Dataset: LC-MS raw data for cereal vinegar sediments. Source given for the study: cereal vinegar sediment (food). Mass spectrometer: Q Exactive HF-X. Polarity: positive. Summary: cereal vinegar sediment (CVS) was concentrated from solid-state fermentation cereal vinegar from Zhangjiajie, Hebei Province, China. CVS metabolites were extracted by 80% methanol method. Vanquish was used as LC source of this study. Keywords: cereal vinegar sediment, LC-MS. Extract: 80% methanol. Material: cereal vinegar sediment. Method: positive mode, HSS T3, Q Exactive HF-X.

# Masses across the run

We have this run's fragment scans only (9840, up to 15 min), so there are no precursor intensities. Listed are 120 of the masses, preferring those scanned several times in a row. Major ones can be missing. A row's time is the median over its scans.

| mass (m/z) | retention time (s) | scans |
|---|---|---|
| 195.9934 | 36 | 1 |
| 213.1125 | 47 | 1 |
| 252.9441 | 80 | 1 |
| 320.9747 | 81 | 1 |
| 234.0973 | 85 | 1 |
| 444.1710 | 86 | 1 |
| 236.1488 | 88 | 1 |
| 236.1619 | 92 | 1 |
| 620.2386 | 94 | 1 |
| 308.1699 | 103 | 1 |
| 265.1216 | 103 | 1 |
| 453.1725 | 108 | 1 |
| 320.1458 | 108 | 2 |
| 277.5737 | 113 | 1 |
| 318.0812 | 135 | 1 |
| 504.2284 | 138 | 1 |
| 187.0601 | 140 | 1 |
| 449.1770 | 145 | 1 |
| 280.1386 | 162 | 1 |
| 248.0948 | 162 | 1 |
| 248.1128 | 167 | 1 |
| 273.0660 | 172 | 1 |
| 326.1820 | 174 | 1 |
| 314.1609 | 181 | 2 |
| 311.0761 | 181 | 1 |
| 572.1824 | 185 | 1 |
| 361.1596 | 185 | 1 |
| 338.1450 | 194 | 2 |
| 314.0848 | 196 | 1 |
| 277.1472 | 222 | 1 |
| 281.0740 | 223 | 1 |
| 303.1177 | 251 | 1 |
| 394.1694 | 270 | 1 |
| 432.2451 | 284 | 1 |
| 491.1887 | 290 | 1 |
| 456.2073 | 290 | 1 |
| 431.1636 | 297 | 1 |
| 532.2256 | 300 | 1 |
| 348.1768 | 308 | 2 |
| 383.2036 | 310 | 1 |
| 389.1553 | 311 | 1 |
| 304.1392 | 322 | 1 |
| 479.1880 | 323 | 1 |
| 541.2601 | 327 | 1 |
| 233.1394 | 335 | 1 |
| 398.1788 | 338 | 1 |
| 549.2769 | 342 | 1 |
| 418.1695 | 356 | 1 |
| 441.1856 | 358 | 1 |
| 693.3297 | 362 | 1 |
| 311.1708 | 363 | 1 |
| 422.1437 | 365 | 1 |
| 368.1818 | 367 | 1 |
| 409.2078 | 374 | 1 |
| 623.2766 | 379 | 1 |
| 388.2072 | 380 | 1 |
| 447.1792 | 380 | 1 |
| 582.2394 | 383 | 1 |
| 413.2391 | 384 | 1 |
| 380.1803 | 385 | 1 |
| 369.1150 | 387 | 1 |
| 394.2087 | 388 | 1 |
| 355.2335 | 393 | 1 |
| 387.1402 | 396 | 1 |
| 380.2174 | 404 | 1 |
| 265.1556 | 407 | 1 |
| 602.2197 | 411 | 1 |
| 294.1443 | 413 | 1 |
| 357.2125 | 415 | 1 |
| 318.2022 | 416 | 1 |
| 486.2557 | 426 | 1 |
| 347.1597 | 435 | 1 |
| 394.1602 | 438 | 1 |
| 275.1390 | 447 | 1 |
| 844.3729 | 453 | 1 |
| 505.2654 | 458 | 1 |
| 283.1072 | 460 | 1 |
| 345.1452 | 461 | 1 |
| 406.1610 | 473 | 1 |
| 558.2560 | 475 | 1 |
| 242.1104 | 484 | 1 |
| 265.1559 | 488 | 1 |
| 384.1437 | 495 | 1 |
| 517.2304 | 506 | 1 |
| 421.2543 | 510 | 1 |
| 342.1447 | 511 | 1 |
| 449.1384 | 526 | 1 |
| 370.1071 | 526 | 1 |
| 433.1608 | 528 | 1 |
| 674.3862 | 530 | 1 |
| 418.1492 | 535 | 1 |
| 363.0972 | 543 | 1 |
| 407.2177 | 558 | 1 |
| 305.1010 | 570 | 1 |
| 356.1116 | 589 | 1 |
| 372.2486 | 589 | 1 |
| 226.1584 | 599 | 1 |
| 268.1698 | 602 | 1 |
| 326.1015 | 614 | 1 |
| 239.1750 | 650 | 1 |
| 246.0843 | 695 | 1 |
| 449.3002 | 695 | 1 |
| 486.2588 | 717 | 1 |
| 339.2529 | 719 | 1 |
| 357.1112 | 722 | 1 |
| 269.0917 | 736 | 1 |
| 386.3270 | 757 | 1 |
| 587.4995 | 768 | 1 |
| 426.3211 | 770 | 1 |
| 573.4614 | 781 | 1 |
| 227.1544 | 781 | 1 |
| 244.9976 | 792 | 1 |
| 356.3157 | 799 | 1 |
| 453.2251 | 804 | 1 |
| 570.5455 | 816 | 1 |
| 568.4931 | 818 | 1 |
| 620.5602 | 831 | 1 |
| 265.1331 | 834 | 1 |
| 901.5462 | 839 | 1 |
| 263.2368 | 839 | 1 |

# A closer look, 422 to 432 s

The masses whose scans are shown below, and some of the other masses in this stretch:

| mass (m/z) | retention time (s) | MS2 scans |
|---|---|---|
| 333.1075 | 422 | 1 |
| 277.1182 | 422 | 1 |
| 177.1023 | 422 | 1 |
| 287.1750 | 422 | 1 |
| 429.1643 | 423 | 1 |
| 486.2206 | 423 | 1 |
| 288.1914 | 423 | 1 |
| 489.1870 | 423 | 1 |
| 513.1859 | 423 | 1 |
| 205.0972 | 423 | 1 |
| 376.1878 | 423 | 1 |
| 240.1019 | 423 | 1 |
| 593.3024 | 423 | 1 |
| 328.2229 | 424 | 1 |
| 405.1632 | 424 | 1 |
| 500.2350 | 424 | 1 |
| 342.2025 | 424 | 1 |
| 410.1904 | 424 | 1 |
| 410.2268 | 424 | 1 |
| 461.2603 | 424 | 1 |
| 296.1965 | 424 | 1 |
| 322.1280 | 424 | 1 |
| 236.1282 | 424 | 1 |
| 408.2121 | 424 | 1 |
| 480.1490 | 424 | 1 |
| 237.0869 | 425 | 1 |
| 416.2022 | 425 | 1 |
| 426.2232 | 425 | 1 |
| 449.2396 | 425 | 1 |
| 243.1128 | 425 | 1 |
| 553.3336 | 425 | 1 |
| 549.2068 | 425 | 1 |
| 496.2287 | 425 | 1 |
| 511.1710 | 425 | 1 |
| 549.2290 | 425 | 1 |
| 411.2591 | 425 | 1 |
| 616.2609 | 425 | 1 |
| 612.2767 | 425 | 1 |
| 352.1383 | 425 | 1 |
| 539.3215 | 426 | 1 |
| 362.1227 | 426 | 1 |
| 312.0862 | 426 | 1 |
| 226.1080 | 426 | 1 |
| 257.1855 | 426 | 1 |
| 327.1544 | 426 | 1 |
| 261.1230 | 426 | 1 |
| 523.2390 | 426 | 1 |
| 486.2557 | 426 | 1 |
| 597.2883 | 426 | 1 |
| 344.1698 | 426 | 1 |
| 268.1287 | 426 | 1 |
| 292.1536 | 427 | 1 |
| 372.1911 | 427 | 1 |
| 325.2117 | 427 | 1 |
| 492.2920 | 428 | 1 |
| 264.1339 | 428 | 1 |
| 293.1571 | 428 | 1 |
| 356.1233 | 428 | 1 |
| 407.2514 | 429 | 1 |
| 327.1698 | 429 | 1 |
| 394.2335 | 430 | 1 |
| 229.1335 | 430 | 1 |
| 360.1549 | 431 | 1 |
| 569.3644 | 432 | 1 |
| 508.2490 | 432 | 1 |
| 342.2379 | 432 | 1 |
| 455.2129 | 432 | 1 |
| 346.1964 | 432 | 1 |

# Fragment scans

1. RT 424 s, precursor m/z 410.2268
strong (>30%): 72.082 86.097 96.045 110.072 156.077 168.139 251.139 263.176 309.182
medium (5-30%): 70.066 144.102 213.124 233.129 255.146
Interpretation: Low-mass fragments fit 168.139 C10H18NO+, 156.077 C6H10N3O2+, 144.102 C7H14NO2+, 110.072 C5H8N3+, 96.045 C5H6NO+, 86.097 C5H12N+, 72.082 C4H10N+, 70.066 C4H8N+. Commonly read as 110.072 (histidine immonium), 86.097 (leucine or isoleucine immonium), 70.066 (proline immonium), though other structures fit. No confident formula. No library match.

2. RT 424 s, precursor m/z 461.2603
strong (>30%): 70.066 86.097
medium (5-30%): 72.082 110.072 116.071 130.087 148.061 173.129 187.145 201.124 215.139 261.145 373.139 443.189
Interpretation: C20H37N4O8+; most likely C20H36N4O8 as [M+H]+. No structure assigned.
Peak assignments:
  70.066 = C4H8N+
  72.082 = C4H10N+
  86.097 = C5H12N+
  110.072 = C5H8N3+
  116.071 = C5H10NO2+
  130.087 = C6H12NO2+
  148.061 = C5H10NO4+
  173.129 = C8H17N2O2+
  187.145 = C9H19N2O2+
  201.124 = C9H17N2O3+
  215.139 = C10H19N2O3+
  261.145 = C11H21N2O5+

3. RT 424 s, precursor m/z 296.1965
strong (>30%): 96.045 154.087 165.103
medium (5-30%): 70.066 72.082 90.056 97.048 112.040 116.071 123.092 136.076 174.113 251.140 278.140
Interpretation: Precursor ion composition C15H26N3O3+; no structure assigned.
Peak assignments:
  70.066 = C4H8N+
  72.082 = C4H10N+
  90.056 = C3H8NO2+
  96.045 = C5H6NO+
  112.040 = C5H6NO2+
  116.071 = C5H10NO2+
  123.092 = C7H11N2+
  136.076 = C8H10NO+
  154.087 = C8H12NO2+
  165.103 = C9H13N2O+
  174.113 = C8H16NO3+
  251.140 = C13H19N2O3+

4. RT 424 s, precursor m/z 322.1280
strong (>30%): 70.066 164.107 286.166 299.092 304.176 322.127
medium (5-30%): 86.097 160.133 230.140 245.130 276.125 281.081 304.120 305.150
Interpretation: Losses from the precursor: H2O to 304.120, CH2O2 to 276.125. Low-mass fragments fit 164.107 C10H14NO+, 86.097 C5H12N+, 70.066 C4H8N+. Commonly read as 86.097 (leucine or isoleucine immonium), 70.066 (proline immonium), though other structures fit. No confident formula. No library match.

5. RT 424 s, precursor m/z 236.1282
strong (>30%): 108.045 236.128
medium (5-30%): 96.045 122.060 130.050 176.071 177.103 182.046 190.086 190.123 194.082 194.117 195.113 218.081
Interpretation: The ion is C13H18NO3+.
Peak assignments:
  96.045 = C5H6NO+
  108.045 = C6H6NO+
  122.060 = C7H8NO+
  130.050 = C5H8NO3+
  176.071 = C10H10NO2+
  190.086 = C11H12NO2+
  190.123 = C12H16NO+
  194.082 = C10H12NO3+
  236.128 = C13H18NO3+ (precursor)

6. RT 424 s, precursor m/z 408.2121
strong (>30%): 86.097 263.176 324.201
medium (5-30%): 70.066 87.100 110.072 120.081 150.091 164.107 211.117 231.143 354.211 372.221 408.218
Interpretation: Low-mass fragments fit 164.107 C10H14NO+, 120.081 C8H10N+, 110.072 C5H8N3+, 86.097 C5H12N+, 70.066 C4H8N+. Commonly read as 110.072 (histidine immonium), 86.097 (leucine or isoleucine immonium), 70.066 (proline immonium), though other structures fit. No confident formula. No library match.

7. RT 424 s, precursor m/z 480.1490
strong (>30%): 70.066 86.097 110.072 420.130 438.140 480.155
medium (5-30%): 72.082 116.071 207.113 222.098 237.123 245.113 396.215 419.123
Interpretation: Losses from the precursor: C2H2O to 438.140, C2H4O2 to 420.130. Low-mass fragments fit 116.071 C5H10NO2+, 110.072 C5H8N3+, 86.097 C5H12N+, 72.082 C4H10N+, 70.066 C4H8N+. Commonly read as 110.072 (histidine immonium), 86.097 (leucine or isoleucine immonium), 70.066 (proline immonium), though other structures fit. Candidate ion formulas, none certain: C21H23N5NaO7+, score 0.10. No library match.

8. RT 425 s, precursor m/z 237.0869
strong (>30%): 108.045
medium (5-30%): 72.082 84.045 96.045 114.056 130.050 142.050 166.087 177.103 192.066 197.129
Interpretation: The ion is C11H13N2O4+. Likely class: Carboxylic acids and derivatives.
Peak assignments:
  84.045 = C4H6NO+
  96.045 = C5H6NO+
  108.045 = C6H6NO+
  114.056 = C5H8NO2+
  130.050 = C5H8NO3+
  142.050 = C6H8NO3+
  166.087 = C9H12NO2+
  192.066 = C10H10NO3+

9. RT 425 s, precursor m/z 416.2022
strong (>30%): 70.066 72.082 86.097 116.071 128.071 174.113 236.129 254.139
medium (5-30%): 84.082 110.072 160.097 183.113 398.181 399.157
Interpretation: Low-mass fragments fit 174.113 C8H16NO3+, 128.071 C6H10NO2+, 116.071 C5H10NO2+, 110.072 C5H8N3+, 86.097 C5H12N+, 84.082 C5H10N+, 72.082 C4H10N+, 70.066 C4H8N+. Commonly read as 110.072 (histidine immonium), 86.097 (leucine or isoleucine immonium), 84.082 (lysine or pipecolate immonium), though other structures fit. Candidate ion formulas, none certain: C18H30N3O8+, score 0.32. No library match.

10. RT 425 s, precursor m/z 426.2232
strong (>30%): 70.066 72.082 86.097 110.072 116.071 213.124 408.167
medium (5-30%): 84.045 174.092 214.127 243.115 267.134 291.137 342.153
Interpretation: Tentative composition C20H32N3O7+. Another ion of the same compound would help confirm this.
Peak assignments:
  70.066 = C4H8N+
  72.082 = C4H10N+
  84.045 = C4H6NO+
  86.097 = C5H12N+
  110.072 = C5H8N3+
  116.071 = C5H10NO2+
  174.092 = C11H12NO+
  213.124 = C10H17N2O3+
  291.137 = C18H17N3O+•

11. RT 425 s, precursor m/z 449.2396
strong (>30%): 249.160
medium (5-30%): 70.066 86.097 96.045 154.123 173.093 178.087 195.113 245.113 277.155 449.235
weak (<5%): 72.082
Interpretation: C22H33N4O6+; most likely C22H32N4O6 as [M+H]+. No structure assigned.
Peak assignments:
  70.066 = C4H8N+
  72.082 = C4H10N+
  86.097 = C5H12N+
  96.045 = C5H6NO+
  154.123 = C9H16NO+
  173.093 = C7H13N2O3+
  178.087 = C10H12NO2+
  195.113 = C10H15N2O2+
  249.160 = C14H21N2O2+
  277.155 = C15H21N2O3+

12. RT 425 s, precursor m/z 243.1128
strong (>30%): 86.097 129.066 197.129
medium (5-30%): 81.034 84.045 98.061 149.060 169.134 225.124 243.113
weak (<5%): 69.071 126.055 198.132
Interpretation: The ion is C14H15N2O2+. Another ion of the same compound would help confirm this.

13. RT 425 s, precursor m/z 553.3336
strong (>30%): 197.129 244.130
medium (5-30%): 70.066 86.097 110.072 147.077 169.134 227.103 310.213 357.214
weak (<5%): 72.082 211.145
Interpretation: [M+H]+ of C26H44N6O7; a weak lead is CC(C)CC(N)C(=O)N1CCCC1C(=O)NC(C(=O)N1CCCC1C(=O)NC(CCC(N)=O)C(=O)O)C(C)C or something close to it.
Peak assignments:
  70.066 = C4H8N+
  72.082 = C4H10N+
  86.097 = C5H12N+
  110.072 = C5H8N3+
  147.077 = C5H11N2O3+
  169.134 = C9H17N2O+
  197.129 = C10H17N2O2+
  211.145 = C11H19N2O2+
  227.103 = C10H15N2O4+
  244.130 = C10H18N3O4+
  357.214 = C16H29N4O5+

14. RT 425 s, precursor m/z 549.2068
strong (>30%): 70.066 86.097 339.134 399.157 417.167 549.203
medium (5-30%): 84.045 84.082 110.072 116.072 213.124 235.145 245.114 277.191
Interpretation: Losses from the precursor: C5H8O4 to 417.167. Low-mass fragments fit 116.072 C5H10NO2+, 110.072 C5H8N3+, 86.097 C5H12N+, 84.082 C5H10N+, 84.045 C4H6NO+, 70.066 C4H8N+. Commonly read as 110.072 (histidine immonium), 86.097 (leucine or isoleucine immonium), 84.082 (lysine or pipecolate immonium), though other structures fit. Candidate ion formulas, none certain: C26H33N2O11+, score 0.08. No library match.

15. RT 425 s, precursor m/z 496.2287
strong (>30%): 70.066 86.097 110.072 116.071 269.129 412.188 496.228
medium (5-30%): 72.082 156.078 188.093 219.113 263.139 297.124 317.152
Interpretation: Candidate ion formulas, none certain: C23H34N3O9+, score 0.64. If right, neutral C23H33N3O9, [M+H]+. Assuming C23H34N3O9+: fragments: 412.188 C22H26N3O5+, 317.152 C17H21N2O4+, 269.129 C16H17N2O2+, 219.113 C12H15N2O2+, 188.093 C8H14NO4+, 156.078 C6H10N3O2+, 116.071 C5H10NO2+, 110.072 C5H8N3+, 86.097 C5H12N+, 72.082 C4H10N+, 70.066 C4H8N+. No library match.

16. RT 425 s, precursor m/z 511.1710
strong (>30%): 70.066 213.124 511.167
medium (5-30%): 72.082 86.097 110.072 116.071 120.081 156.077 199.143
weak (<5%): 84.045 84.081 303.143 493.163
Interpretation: Losses from the precursor: H2O to 493.163. Low-mass fragments fit 156.077 C6H10N3O2+, 120.081 C8H10N+, 116.071 C5H10NO2+, 110.072 C5H8N3+, 86.097 C5H12N+, 84.081 C5H10N+, 84.045 C4H6NO+, 72.082 C4H10N+, 70.066 C4H8N+. Commonly read as 120.081 (phenylalanine immonium), 110.072 (histidine immonium), 86.097 (leucine or isoleucine immonium), though other structures fit. No confident formula. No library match.

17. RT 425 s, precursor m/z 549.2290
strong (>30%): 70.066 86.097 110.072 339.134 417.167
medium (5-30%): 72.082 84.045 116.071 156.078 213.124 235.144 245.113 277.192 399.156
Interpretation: Low-mass fragments fit 156.078 C6H10N3O2+, 116.071 C5H10NO2+, 110.072 C5H8N3+, 86.097 C5H12N+, 84.045 C4H6NO+, 72.082 C4H10N+, 70.066 C4H8N+. Commonly read as 110.072 (histidine immonium), 86.097 (leucine or isoleucine immonium), 84.045 (glutamate or glutamine fragment), though other structures fit. No confident formula. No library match.

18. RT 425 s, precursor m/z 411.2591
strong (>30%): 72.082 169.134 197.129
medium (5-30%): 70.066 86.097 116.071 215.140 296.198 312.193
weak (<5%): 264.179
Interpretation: C20H35N4O5+; most likely C20H34N4O5 as [M+H]+. No structure assigned. Likely class: Polypeptides.
Peak assignments:
  70.066 = C4H8N+
  72.082 = C4H10N+
  86.097 = C5H12N+
  116.071 = C5H10NO2+
  169.134 = C9H17N2O+
  197.129 = C10H17N2O2+
  215.140 = C10H19N2O3+
  296.198 = C15H26N3O3+
  312.193 = C15H26N3O4+
Possible structures for C20H34N4O5 [M+H]+ (probability):
  CC(C)C(N)C(=O)N1CCCC1C(=O)NC(C(=O)N1CCCC1C(=O)O)C(C)C (in silico) (21%)
  Pro-Val-Val-Pro, CC(C)C(NC(=O)C1CCCN1)C(=O)NC(C(=O)N1CCCC1C(=O)O)C(C)C (4%)
  not listed (75%)

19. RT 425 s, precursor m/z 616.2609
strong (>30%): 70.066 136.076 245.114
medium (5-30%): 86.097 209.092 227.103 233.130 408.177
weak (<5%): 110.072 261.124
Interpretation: Low-mass fragments fit 136.076 C8H10NO+, 86.097 C5H12N+, 70.066 C4H8N+. Commonly read as 136.076 (tyrosine immonium), 70.066 (proline immonium), though other structures fit. No confident formula. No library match.

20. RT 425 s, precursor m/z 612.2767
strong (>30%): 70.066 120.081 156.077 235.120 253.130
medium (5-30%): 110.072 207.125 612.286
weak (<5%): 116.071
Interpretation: C29H38N7O8+; most likely C29H37N7O8 as [M+H]+. No structure assigned.
Peak assignments:
  70.066 = C4H8N+
  110.072 = C5H8N3+
  116.071 = C5H10NO2+
  120.081 = C8H10N+
  156.077 = C6H10N3O2+
  207.125 = C10H15N4O+
  235.120 = C11H15N4O2+
  612.286 = C29H38N7O8+ (precursor)

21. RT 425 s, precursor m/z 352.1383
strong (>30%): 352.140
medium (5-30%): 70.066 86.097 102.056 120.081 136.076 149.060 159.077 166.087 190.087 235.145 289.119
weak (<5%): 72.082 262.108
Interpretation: Tentative composition C17H22NO7+. A better scan would help confirm this.
Peak assignments:
  70.066 = C4H8N+
  72.082 = C4H10N+
  86.097 = C5H12N+
  102.056 = C4H8NO2+
  120.081 = C8H10N+
  136.076 = C8H10NO+
  149.060 = C9H9O2+
  166.087 = C9H12NO2+
  190.087 = C11H12NO2+
  262.108 = C14H16NO4+
  352.140 = C17H22NO7+ (precursor)

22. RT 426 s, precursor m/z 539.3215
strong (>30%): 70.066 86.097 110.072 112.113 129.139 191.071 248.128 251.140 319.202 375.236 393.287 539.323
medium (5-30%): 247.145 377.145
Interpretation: C30H43N4O5+; most likely C30H42N4O5 as [M+H]+. No structure assigned. A better scan would help confirm this.
Peak assignments:
  70.066 = C4H8N+
  86.097 = C5H12N+
  110.072 = C5H8N3+
  112.113 = C7H14N+
  129.139 = C7H17N2+
  191.071 = C11H11O3+
  247.145 = C14H19N2O2+
  251.140 = C13H19N2O3+
  319.202 = C18H27N2O3+
  393.287 = C21H37N4O3+
  539.323 = C30H43N4O5+ (precursor)

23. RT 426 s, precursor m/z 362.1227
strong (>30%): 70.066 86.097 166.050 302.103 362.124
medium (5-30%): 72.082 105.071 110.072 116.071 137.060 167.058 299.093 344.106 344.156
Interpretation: C18H20NO7+; most likely C18H19NO7 as [M+H]+. No structure assigned.
Peak assignments:
  70.066 = C4H8N+
  72.082 = C4H10N+
  86.097 = C5H12N+
  105.071 = C8H9+
  116.071 = C5H10NO2+
  137.060 = C8H9O2+
  166.050 = C8H8NO3+
  167.058 = C8H9NO3+•
  299.093 = C17H15O5+
  302.103 = C16H16NO5+
  362.124 = C18H20NO7+ (precursor)

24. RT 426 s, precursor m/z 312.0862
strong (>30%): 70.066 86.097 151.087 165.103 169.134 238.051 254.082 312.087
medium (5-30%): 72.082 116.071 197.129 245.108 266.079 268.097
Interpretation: Losses from the precursor: CO2 to 268.097. Low-mass fragments fit 165.103 C9H13N2O+, 151.087 C8H11N2O+, 116.071 C5H10NO2+, 86.097 C5H12N+, 72.082 C4H10N+, 70.066 C4H8N+. Commonly read as 86.097 (leucine or isoleucine immonium), 70.066 (proline immonium), though other structures fit. No confident formula. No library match.

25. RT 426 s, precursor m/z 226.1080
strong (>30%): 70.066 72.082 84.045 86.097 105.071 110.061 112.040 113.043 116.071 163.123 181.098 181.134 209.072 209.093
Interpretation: Tentative composition C11H16NO4+. A better scan would help confirm this.
Peak assignments:
  70.066 = C4H8N+
  72.082 = C4H10N+
  84.045 = C4H6NO+
  86.097 = C5H12N+
  105.071 = C8H9+
  110.061 = C6H8NO+
  112.040 = C5H6NO2+
  116.071 = C5H10NO2+

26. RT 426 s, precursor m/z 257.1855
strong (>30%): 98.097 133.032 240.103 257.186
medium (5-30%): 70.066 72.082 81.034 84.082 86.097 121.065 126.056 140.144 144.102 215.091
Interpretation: Tentative composition C13H25N2O3+. A better scan would help confirm this.
Peak assignments:
  70.066 = C4H8N+
  72.082 = C4H10N+
  81.034 = C5H5O+
  84.082 = C5H10N+
  86.097 = C5H12N+
  98.097 = C6H12N+
  121.065 = C8H9O+
  126.056 = C6H8NO2+
  140.144 = C9H18N+
  144.102 = C7H14NO2+
  257.186 = C13H25N2O3+ (precursor)

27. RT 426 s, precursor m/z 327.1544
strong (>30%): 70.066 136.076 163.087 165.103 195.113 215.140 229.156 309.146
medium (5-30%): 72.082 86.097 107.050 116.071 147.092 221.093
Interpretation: C15H23N2O6+; most likely C15H22N2O6 as [M+H]+. No structure assigned.
Peak assignments:
  70.066 = C4H8N+
  72.082 = C4H10N+
  86.097 = C5H12N+
  107.050 = C7H7O+
  116.071 = C5H10NO2+
  136.076 = C8H10NO+
  147.092 = C9H11N2+
  163.087 = C9H11N2O+
  165.103 = C9H13N2O+
  195.113 = C10H15N2O2+
  215.140 = C10H19N2O3+
  221.093 = C11H13N2O3+
  229.156 = C11H21N2O3+
  309.146 = C15H21N2O5+

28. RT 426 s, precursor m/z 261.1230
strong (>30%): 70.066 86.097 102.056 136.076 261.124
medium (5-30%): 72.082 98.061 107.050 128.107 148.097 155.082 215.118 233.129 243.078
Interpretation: The ion is C14H17N2O3+.
Peak assignments:
  70.066 = C4H8N+
  72.082 = C4H10N+
  86.097 = C5H12N+
  98.061 = C5H8NO+
  102.056 = C4H8NO2+
  107.050 = C7H7O+
  136.076 = C8H10NO+
  155.082 = C7H11N2O2+
  215.118 = C13H15N2O+
  233.129 = C13H17N2O2+
  261.124 = C14H17N2O3+ (precursor)

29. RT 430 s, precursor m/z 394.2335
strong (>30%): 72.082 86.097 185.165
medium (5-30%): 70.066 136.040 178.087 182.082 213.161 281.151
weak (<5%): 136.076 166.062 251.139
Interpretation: [M+H]+ of C20H31N3O5; a weak lead is Leu-Val-Tyr, CC(C)CC(N)C(=O)NC(C(=O)NC(Cc1ccc(O)cc1)C(=O)O)C(C)C or something close to it. Likely class: Polypeptides.
Peak assignments:
  70.066 = C4H8N+
  72.082 = C4H10N+
  86.097 = C5H12N+
  136.040 = C7H6NO2+
  136.076 = C8H10NO+
  166.062 = C7H8N3O2+
  178.087 = C10H12NO2+
  182.082 = C9H12NO3+
  185.165 = C10H21N2O+
  213.161 = C11H21N2O2+
  281.151 = C14H21N2O4+
Possible structures for C20H31N3O5 [M+H]+ (probability):
  Leu-Val-Tyr, CC(C)CC(N)C(=O)NC(C(=O)NC(Cc1ccc(O)cc1)C(=O)O)C(C)C (41%)
  Ile-Val-Tyr, CCC(C)C(N)C(=O)NC(C(=O)NC(Cc1ccc(O)cc1)C(=O)O)C(C)C (12%)
  not listed (47%)

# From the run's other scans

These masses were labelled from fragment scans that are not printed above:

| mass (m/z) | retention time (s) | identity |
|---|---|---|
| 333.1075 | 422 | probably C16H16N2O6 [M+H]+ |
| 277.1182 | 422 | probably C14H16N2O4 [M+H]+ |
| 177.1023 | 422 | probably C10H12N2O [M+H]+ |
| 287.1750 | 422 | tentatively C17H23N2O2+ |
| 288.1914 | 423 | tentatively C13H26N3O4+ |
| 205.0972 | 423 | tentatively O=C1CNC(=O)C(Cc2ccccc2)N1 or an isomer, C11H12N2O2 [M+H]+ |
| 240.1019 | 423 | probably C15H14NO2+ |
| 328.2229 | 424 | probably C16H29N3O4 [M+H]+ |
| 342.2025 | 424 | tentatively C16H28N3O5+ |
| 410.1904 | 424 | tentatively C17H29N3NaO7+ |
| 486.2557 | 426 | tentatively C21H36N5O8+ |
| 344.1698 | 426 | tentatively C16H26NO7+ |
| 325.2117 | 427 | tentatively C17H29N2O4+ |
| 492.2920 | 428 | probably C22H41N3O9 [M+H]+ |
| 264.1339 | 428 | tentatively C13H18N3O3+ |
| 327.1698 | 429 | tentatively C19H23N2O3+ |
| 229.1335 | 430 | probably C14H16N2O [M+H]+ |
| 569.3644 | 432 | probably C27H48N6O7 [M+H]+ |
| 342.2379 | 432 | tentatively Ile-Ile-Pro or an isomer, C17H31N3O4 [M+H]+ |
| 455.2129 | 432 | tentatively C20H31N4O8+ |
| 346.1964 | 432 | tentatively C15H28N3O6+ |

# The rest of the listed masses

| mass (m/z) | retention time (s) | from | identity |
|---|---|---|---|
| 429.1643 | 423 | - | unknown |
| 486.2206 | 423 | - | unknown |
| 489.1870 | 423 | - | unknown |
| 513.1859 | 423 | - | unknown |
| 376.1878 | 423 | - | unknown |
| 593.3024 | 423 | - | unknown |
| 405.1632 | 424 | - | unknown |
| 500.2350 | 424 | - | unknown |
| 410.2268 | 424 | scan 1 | unknown |
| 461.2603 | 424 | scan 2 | probably C20H36N4O8 [M+H]+ |
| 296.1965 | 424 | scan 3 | C15H26N3O3+ |
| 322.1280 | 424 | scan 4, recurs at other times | unknown (perhaps background, or a peak's tail) |
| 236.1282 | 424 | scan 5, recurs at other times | C13H18NO3+ (perhaps background, or a peak's tail) |
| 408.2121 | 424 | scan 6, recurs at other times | unknown (perhaps background, or a peak's tail) |
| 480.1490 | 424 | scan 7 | unknown |
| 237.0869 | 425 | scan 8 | C11H13N2O4+ |
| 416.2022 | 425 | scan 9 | unknown |
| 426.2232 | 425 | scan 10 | tentatively C20H32N3O7+ |
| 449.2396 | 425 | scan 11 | probably C22H32N4O6 [M+H]+ |
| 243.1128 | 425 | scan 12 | probably C14H15N2O2+ |
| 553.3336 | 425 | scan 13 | tentatively CC(C)CC(N)C(=O)N1CCCC1C(=O)NC(C(=O)N1CCCC1C(=O)NC(CCC(N)=O)C(=O)O)C(C)C or an isomer, C26H44N6O7 [M+H]+ |
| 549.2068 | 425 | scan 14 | unknown |
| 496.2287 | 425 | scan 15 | unknown |
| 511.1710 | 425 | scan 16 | unknown |
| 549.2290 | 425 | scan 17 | unknown |
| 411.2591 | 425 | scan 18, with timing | probably [M+NH4]+ of the molecule that gives 394.2335 (tentatively Leu-Val-Tyr or an isomer) |
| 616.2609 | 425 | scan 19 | unknown |
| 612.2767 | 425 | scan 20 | probably C29H37N7O8 [M+H]+ |
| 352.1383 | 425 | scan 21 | tentatively C17H22NO7+ |
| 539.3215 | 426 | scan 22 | probably C30H42N4O5 [M+H]+ |
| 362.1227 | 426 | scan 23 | probably C18H19NO7 [M+H]+ |
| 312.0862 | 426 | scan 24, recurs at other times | unknown (perhaps background, or a peak's tail) |
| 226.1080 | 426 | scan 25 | tentatively C11H16NO4+ |
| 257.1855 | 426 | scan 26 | tentatively C13H25N2O3+ |
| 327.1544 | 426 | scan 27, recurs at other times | probably C15H22N2O6 [M+H]+ (perhaps background, or a peak's tail) |
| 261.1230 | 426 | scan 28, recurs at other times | C14H17N2O3+ (perhaps background, or a peak's tail) |
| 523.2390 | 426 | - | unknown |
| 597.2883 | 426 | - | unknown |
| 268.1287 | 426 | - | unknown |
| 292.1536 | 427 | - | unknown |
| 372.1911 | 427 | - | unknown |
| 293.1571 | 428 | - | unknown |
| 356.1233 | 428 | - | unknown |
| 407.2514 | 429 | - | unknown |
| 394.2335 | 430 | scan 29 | tentatively Leu-Val-Tyr or an isomer, C20H31N3O5 [M+H]+ |
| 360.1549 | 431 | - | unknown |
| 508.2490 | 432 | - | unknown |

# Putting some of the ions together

- At 430 s, 2 masses probably come from one molecule, tentatively Leu-Val-Tyr or an isomer (C20H31N3O5): 394.2335 [M+H]+ and 411.2591 [M+NH4]+.